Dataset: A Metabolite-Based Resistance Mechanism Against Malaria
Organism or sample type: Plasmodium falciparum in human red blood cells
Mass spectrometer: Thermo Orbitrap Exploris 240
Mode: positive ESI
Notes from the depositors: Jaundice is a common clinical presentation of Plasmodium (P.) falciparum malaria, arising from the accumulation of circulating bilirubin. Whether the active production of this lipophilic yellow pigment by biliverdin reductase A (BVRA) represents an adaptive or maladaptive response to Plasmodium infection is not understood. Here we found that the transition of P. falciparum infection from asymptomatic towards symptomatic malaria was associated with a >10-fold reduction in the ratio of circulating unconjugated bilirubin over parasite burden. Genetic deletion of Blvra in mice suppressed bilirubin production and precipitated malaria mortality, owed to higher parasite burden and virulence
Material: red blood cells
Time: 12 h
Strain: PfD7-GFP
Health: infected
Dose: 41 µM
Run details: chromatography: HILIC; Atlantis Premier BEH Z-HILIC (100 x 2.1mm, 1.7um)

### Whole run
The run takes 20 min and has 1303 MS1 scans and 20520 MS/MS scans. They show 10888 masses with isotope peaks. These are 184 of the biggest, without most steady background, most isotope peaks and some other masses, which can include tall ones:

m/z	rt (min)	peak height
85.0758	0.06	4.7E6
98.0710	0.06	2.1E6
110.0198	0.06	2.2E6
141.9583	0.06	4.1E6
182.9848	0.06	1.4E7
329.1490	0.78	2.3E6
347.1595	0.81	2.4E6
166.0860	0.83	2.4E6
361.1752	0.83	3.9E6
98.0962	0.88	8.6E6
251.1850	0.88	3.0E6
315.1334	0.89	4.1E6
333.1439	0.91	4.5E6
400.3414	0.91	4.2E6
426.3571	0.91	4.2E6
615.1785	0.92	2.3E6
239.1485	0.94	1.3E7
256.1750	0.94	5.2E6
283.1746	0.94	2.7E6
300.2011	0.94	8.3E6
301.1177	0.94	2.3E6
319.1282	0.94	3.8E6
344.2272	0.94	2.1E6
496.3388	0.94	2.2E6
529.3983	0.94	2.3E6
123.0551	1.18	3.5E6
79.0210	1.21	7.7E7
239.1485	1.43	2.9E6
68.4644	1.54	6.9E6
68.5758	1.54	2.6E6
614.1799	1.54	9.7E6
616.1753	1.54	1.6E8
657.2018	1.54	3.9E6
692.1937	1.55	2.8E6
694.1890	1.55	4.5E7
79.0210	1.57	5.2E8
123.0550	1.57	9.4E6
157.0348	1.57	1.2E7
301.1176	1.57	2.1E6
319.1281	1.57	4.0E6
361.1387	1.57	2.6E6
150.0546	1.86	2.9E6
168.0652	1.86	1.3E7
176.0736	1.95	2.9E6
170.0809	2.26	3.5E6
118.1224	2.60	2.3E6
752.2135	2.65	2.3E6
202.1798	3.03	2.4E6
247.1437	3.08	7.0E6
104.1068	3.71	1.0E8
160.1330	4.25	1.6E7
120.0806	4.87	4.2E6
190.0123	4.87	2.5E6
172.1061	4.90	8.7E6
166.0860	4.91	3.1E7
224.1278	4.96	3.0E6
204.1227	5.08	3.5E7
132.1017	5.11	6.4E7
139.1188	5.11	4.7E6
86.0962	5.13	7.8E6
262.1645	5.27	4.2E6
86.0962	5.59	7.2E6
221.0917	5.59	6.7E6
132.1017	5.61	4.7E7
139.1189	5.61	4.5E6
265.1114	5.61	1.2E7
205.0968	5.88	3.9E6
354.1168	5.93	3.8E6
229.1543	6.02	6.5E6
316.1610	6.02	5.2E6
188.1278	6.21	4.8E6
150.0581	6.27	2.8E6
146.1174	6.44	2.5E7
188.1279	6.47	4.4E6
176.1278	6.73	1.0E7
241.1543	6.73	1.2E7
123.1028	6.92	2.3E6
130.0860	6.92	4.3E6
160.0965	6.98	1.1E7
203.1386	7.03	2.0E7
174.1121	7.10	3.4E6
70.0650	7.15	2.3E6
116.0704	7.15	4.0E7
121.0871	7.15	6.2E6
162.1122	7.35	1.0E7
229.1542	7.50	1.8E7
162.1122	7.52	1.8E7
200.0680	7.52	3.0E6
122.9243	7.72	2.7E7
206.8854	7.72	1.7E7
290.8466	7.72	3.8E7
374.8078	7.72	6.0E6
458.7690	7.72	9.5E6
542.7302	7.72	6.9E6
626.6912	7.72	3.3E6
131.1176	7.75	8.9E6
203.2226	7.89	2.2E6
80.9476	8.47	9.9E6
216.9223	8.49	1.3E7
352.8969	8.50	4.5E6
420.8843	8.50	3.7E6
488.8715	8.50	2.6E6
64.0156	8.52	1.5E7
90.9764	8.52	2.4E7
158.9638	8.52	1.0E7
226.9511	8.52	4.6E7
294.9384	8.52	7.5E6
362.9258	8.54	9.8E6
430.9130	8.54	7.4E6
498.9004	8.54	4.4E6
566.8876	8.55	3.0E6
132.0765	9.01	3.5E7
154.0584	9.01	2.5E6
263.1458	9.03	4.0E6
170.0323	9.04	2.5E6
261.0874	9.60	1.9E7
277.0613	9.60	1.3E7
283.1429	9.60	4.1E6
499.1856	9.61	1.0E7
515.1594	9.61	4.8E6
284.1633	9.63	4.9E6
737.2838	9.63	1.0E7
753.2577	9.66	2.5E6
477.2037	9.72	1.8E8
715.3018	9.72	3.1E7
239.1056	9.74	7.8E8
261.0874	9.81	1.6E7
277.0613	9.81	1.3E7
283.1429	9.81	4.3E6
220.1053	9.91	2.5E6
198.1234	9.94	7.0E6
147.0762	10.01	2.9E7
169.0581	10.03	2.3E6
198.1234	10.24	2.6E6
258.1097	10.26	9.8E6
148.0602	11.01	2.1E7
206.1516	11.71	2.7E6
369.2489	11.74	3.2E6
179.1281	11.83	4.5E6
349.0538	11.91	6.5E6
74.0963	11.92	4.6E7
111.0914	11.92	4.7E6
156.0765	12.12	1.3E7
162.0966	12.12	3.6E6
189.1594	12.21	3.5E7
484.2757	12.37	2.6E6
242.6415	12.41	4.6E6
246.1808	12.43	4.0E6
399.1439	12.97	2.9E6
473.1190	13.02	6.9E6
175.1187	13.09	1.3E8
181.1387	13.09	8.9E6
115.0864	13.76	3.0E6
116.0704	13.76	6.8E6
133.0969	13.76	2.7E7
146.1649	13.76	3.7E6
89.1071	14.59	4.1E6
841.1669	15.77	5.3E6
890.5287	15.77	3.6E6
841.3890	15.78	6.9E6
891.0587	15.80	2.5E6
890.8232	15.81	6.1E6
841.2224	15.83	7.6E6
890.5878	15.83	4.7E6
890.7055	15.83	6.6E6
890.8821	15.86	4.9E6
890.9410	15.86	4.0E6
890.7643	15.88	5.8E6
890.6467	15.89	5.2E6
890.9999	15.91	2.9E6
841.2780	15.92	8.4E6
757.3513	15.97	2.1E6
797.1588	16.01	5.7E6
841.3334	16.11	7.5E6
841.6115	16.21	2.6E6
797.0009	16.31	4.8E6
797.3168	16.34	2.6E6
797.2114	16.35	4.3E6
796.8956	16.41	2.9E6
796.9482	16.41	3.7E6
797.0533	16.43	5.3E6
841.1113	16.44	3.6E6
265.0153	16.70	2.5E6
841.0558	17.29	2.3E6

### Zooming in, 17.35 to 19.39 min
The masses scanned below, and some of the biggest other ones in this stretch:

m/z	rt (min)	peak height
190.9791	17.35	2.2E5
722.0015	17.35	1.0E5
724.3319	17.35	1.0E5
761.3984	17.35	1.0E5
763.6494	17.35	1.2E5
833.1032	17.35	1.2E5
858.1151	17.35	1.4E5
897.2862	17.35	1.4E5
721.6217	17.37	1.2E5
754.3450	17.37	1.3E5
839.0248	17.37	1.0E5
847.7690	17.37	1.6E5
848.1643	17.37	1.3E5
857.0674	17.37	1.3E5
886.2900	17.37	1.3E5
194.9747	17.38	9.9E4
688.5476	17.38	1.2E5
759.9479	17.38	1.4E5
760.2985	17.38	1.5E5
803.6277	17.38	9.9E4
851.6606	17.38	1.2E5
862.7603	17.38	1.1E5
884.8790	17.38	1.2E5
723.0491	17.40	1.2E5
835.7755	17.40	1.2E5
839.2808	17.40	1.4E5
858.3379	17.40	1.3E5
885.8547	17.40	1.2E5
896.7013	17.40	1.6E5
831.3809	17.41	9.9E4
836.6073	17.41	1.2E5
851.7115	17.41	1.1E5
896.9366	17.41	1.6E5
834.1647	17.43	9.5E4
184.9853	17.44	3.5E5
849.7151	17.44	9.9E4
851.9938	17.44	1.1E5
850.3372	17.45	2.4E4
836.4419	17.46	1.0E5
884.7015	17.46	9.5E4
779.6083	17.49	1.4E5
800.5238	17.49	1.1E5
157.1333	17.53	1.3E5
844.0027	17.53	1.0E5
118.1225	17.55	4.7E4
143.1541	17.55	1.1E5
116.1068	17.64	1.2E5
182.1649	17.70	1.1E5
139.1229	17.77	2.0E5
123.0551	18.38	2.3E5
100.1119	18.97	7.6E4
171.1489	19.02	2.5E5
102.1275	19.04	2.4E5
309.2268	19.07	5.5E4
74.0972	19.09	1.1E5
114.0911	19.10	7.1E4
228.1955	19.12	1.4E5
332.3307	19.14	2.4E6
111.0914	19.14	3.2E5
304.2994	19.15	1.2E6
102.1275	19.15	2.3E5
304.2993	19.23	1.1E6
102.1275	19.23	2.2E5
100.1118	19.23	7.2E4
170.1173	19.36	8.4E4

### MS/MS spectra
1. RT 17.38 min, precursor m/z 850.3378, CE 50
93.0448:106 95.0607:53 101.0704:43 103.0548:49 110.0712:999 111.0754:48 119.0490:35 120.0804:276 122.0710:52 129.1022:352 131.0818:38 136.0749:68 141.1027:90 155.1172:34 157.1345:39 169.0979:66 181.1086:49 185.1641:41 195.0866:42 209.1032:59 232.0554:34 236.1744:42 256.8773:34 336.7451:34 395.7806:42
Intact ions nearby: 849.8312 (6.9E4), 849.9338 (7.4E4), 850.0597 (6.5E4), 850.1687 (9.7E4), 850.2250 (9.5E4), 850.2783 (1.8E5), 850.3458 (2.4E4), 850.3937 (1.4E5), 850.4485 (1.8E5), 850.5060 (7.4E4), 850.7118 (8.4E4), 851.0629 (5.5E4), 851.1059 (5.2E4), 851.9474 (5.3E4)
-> Low-mass fragments fit 129.1022 C6H13N2O+, 120.0804 C8H10N+, 110.0712 C5H8N3+, 95.0607 C5H7N2+, 93.0448 C5H5N2+. Commonly read as 120.0804 (phenylalanine immonium), 110.0712 (histidine immonium), though other structures fit. Formula: undetermined. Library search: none. The spectrum may be mixed.

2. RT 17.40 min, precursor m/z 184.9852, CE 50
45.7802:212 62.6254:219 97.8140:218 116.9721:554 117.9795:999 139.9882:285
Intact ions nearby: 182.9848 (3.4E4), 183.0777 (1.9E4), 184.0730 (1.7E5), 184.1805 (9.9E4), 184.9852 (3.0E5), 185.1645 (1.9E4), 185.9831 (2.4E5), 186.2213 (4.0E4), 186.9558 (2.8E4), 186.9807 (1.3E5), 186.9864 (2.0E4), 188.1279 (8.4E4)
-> Reads as inorganic or metal-containing ion. A better scan would help confirm this.

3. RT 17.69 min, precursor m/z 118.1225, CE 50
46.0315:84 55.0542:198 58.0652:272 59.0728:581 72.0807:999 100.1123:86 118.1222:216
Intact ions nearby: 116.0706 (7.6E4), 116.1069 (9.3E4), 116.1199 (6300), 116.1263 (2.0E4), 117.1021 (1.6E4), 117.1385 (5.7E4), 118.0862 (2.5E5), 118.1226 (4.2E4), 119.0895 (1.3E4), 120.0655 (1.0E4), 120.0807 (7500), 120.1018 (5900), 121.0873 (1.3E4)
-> Ion formula C6H16NO+; adduct and structure open.
Candidates for C6H16NO [M]+, with the chance of each: 2-methylcholine, CC(O)C[N+](C)(C)C 10% | other 90%

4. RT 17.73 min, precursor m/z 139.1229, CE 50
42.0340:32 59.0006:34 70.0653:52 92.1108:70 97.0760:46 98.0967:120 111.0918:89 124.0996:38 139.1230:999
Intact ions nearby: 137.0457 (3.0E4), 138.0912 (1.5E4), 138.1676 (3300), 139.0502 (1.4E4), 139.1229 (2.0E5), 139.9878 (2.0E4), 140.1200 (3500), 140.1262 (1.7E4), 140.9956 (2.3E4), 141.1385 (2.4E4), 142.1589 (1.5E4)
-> Ion formula C8H15N2+; adduct and structure open.

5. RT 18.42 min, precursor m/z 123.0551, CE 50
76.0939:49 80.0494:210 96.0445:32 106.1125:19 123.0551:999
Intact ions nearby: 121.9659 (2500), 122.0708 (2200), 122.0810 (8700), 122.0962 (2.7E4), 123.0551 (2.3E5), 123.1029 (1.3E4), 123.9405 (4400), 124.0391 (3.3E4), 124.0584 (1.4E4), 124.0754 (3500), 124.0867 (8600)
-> C6H7N2O+; most likely C6H6N2O as [M+H]+. No structure assigned.
Candidates for C6H6N2O [M+H]+, with the chance of each: Nicotinamide, NC(=O)c1cccnc1 49% | Isonicotinamide, NC(=O)c1ccncc1 28% | other 23%

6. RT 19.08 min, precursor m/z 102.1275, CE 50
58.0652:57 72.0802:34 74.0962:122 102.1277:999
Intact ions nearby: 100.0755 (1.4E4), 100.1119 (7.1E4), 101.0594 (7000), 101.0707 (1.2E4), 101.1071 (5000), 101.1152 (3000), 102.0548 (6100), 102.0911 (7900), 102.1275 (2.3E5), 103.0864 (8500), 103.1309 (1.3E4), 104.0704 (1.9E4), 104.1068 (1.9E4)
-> C6H16N+; most likely C6H15N as [M+H]+. No structure assigned.
Candidates for C6H15N [M+H]+, with the chance of each: Triethylamine, CCN(CC)CC 50% | other 50%

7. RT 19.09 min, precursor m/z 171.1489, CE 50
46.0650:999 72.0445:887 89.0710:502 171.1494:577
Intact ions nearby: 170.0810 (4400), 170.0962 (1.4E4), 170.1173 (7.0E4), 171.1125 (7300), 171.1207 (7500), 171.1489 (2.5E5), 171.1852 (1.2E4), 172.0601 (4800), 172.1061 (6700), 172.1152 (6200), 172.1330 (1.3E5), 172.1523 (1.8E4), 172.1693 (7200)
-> [M+H]+ of C9H18N2O: 3-Cyclohexyl-1,1-dimethylurea, CN(C)C(=O)NC1CCCCC1.
Candidates for C9H18N2O [M+H]+, with the chance of each: 3-Cyclohexyl-1,1-dimethylurea, CN(C)C(=O)NC1CCCCC1 90% | other 10%

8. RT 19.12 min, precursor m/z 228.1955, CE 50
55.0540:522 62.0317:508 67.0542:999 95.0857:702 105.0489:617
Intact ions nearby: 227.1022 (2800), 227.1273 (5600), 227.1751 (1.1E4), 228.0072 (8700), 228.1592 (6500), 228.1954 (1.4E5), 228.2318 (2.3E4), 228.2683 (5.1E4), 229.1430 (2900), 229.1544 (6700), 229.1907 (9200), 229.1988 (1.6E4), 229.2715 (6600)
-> Ion formula C13H26NO2+; adduct and structure open.

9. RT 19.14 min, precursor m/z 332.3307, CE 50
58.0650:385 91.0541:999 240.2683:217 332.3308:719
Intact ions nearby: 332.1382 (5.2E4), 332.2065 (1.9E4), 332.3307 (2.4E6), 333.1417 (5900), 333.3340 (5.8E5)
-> Benzyl-dimethyl-tetradecylammonium, CCCCCCCCCCCCCC[N+](C)(C)Cc1ccccc1 or a close isomer (C23H42N, [M]+).

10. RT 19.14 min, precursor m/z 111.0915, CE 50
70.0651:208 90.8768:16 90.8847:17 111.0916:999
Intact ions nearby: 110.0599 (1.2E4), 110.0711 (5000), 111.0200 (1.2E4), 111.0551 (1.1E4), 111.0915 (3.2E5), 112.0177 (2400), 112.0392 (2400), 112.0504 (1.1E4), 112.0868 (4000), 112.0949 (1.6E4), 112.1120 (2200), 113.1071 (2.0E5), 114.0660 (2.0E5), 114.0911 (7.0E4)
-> Ion formula C6H11N2+; adduct and structure open.

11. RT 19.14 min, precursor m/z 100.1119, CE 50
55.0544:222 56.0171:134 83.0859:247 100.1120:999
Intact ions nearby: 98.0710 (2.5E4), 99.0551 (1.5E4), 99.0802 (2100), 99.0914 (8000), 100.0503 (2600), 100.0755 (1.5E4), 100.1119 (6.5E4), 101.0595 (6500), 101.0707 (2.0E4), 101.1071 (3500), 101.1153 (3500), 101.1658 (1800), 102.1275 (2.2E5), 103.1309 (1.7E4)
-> Ion formula C6H14N+; adduct and structure open.

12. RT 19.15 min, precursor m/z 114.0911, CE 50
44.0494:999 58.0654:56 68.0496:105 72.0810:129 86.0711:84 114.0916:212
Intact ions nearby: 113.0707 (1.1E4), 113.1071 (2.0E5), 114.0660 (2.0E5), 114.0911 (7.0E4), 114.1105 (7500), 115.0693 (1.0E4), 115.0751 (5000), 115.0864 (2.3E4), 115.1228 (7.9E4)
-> Ion formula C6H12NO+; adduct and structure open.

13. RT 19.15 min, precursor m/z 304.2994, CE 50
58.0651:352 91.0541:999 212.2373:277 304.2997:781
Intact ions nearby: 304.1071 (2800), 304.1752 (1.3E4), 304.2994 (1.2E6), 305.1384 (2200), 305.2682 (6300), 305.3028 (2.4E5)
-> Ion formula C21H38N+; adduct and structure open. Class: Benzene and substituted derivatives.

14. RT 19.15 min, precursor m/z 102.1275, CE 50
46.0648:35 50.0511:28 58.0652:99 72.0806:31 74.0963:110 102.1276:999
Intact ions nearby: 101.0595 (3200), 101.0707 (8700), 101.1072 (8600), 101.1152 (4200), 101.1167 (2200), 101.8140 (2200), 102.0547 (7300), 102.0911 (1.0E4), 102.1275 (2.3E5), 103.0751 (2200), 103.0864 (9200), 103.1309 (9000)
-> Ion formula C6H16N+; adduct and structure open.

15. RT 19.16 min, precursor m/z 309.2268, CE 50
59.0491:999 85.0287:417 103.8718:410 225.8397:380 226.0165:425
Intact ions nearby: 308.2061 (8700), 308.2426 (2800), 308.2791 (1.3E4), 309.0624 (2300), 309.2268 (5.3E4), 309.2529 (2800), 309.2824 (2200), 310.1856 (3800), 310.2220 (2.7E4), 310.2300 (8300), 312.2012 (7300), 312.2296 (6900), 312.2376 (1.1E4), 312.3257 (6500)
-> Ion formula C15H33O6+; adduct and structure open.
Candidates for C15H32O6 [M+H]+, with the chance of each: PPG (5), CC(O)COC(C)COC(C)COC(C)COC(C)CO 42% | other 58%

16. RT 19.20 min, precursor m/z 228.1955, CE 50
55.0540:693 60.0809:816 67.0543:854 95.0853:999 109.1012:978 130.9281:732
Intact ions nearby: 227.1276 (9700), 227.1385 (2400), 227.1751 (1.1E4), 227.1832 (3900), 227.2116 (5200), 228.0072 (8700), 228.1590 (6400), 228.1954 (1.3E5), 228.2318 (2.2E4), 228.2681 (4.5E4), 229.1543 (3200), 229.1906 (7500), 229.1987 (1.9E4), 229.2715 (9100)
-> Ion formula C13H26NO2+; adduct and structure open.

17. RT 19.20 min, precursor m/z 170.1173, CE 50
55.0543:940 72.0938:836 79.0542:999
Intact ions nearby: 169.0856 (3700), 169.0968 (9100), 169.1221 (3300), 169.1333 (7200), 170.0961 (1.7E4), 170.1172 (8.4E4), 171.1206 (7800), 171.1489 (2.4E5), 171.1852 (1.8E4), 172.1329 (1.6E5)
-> Ion formula C9H16NO2+; adduct and structure open.

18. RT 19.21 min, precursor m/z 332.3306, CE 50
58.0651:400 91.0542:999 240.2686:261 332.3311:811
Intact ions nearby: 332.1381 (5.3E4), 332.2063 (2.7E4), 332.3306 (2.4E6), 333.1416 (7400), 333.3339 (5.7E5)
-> Ion formula C23H42N+; adduct and structure open. Class: Benzene and substituted derivatives.

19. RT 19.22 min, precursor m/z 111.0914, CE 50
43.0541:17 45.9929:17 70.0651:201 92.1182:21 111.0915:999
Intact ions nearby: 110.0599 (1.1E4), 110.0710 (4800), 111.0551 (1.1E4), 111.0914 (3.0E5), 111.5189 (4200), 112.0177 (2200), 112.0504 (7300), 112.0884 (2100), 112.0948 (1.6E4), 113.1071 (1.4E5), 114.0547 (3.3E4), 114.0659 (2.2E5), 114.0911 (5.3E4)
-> Ion formula C6H11N2+; adduct and structure open.

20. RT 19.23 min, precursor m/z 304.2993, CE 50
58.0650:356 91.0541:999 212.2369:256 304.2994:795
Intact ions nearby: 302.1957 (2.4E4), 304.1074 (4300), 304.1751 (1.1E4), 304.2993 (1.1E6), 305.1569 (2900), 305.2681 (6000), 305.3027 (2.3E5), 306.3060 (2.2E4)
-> Benzododecinium, CCCCCCCCCCCC[N+](C)(C)Cc1ccccc1 or a close isomer (C21H38N, [M]+).

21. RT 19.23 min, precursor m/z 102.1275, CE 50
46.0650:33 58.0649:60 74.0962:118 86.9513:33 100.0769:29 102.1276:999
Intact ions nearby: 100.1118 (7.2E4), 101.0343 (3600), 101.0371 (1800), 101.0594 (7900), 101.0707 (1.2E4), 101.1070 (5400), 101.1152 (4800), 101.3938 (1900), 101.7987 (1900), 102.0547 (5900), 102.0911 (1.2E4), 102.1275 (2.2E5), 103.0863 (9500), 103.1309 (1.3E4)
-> Ion formula C6H16N+; adduct and structure open.

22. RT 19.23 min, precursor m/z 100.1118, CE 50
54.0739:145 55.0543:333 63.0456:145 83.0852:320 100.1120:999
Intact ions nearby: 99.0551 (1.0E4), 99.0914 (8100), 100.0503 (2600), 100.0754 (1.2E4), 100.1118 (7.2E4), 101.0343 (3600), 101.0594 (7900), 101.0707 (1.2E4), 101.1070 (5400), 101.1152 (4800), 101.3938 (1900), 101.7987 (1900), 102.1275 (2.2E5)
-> Ion formula C6H14N+; adduct and structure open.

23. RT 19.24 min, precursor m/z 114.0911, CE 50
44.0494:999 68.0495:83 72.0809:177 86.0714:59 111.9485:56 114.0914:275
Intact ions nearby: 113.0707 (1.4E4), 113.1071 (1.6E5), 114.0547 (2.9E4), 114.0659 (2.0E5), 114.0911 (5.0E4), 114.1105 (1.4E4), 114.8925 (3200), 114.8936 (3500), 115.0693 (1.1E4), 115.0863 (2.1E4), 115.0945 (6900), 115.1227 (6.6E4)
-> Ion formula C6H12NO+; adduct and structure open.

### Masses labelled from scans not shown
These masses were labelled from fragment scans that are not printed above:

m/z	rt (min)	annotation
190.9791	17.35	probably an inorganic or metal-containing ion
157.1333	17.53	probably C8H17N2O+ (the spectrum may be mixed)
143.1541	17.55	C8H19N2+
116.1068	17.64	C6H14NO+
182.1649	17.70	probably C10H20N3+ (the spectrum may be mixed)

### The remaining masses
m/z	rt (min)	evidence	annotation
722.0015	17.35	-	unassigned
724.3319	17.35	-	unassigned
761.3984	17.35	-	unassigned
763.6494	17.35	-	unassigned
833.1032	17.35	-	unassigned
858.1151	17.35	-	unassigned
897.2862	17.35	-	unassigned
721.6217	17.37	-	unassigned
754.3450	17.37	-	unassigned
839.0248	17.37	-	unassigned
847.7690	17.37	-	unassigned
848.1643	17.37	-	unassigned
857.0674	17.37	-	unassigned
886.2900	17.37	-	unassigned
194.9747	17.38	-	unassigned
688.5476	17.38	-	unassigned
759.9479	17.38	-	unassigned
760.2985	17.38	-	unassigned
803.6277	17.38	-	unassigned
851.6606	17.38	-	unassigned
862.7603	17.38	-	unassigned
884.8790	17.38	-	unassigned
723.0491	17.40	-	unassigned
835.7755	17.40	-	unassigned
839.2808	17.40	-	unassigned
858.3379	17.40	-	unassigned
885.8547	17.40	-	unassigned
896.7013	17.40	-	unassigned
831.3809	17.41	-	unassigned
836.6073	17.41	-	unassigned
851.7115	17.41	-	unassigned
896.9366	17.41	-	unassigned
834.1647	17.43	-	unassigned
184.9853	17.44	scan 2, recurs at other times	probably an inorganic or metal-containing ion (perhaps background, or a peak's tail)
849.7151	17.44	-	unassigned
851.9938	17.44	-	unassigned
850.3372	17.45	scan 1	unassigned
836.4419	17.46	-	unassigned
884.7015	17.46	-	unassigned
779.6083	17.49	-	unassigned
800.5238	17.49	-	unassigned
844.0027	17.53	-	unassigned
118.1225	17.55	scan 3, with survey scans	probably an isotope peak of 116.1262, and not the ion that its scan alone suggests
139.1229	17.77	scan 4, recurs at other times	C8H15N2+ (perhaps background, or a peak's tail)
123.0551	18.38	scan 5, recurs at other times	probably C6H6N2O [M+H]+ (perhaps background, or a peak's tail)
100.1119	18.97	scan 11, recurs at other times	C6H14N+ (perhaps background, or a peak's tail)
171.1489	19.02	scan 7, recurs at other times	3-Cyclohexyl-1,1-dimethylurea, C9H18N2O [M+H]+ (perhaps background, or a peak's tail)
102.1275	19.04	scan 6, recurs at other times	probably C6H15N [M+H]+ (perhaps background, or a peak's tail)
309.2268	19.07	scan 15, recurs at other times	C15H33O6+ (perhaps background, or a peak's tail)
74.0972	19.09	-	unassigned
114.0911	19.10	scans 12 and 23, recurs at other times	C6H12NO+ (perhaps background, or a peak's tail)
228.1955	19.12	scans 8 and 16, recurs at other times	C13H26NO2+ (perhaps background, or a peak's tail)
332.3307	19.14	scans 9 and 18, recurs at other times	Benzyl-dimethyl-tetradecylammonium or an isomer, C23H42N [M]+, usually a lab contaminant (perhaps background, or a peak's tail)
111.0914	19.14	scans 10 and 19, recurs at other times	C6H11N2+ (perhaps background, or a peak's tail)
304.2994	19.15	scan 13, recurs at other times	C21H38N+ (perhaps background, or a peak's tail)
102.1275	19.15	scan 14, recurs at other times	C6H16N+ (perhaps background, or a peak's tail)
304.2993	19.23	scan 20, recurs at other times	Benzododecinium or an isomer, C21H38N [M]+, usually a lab contaminant (perhaps background, or a peak's tail)
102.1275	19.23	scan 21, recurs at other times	C6H16N+ (perhaps background, or a peak's tail)
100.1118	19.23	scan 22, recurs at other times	C6H14N+ (perhaps background, or a peak's tail)
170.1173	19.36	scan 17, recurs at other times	C9H16NO2+ (perhaps background, or a peak's tail)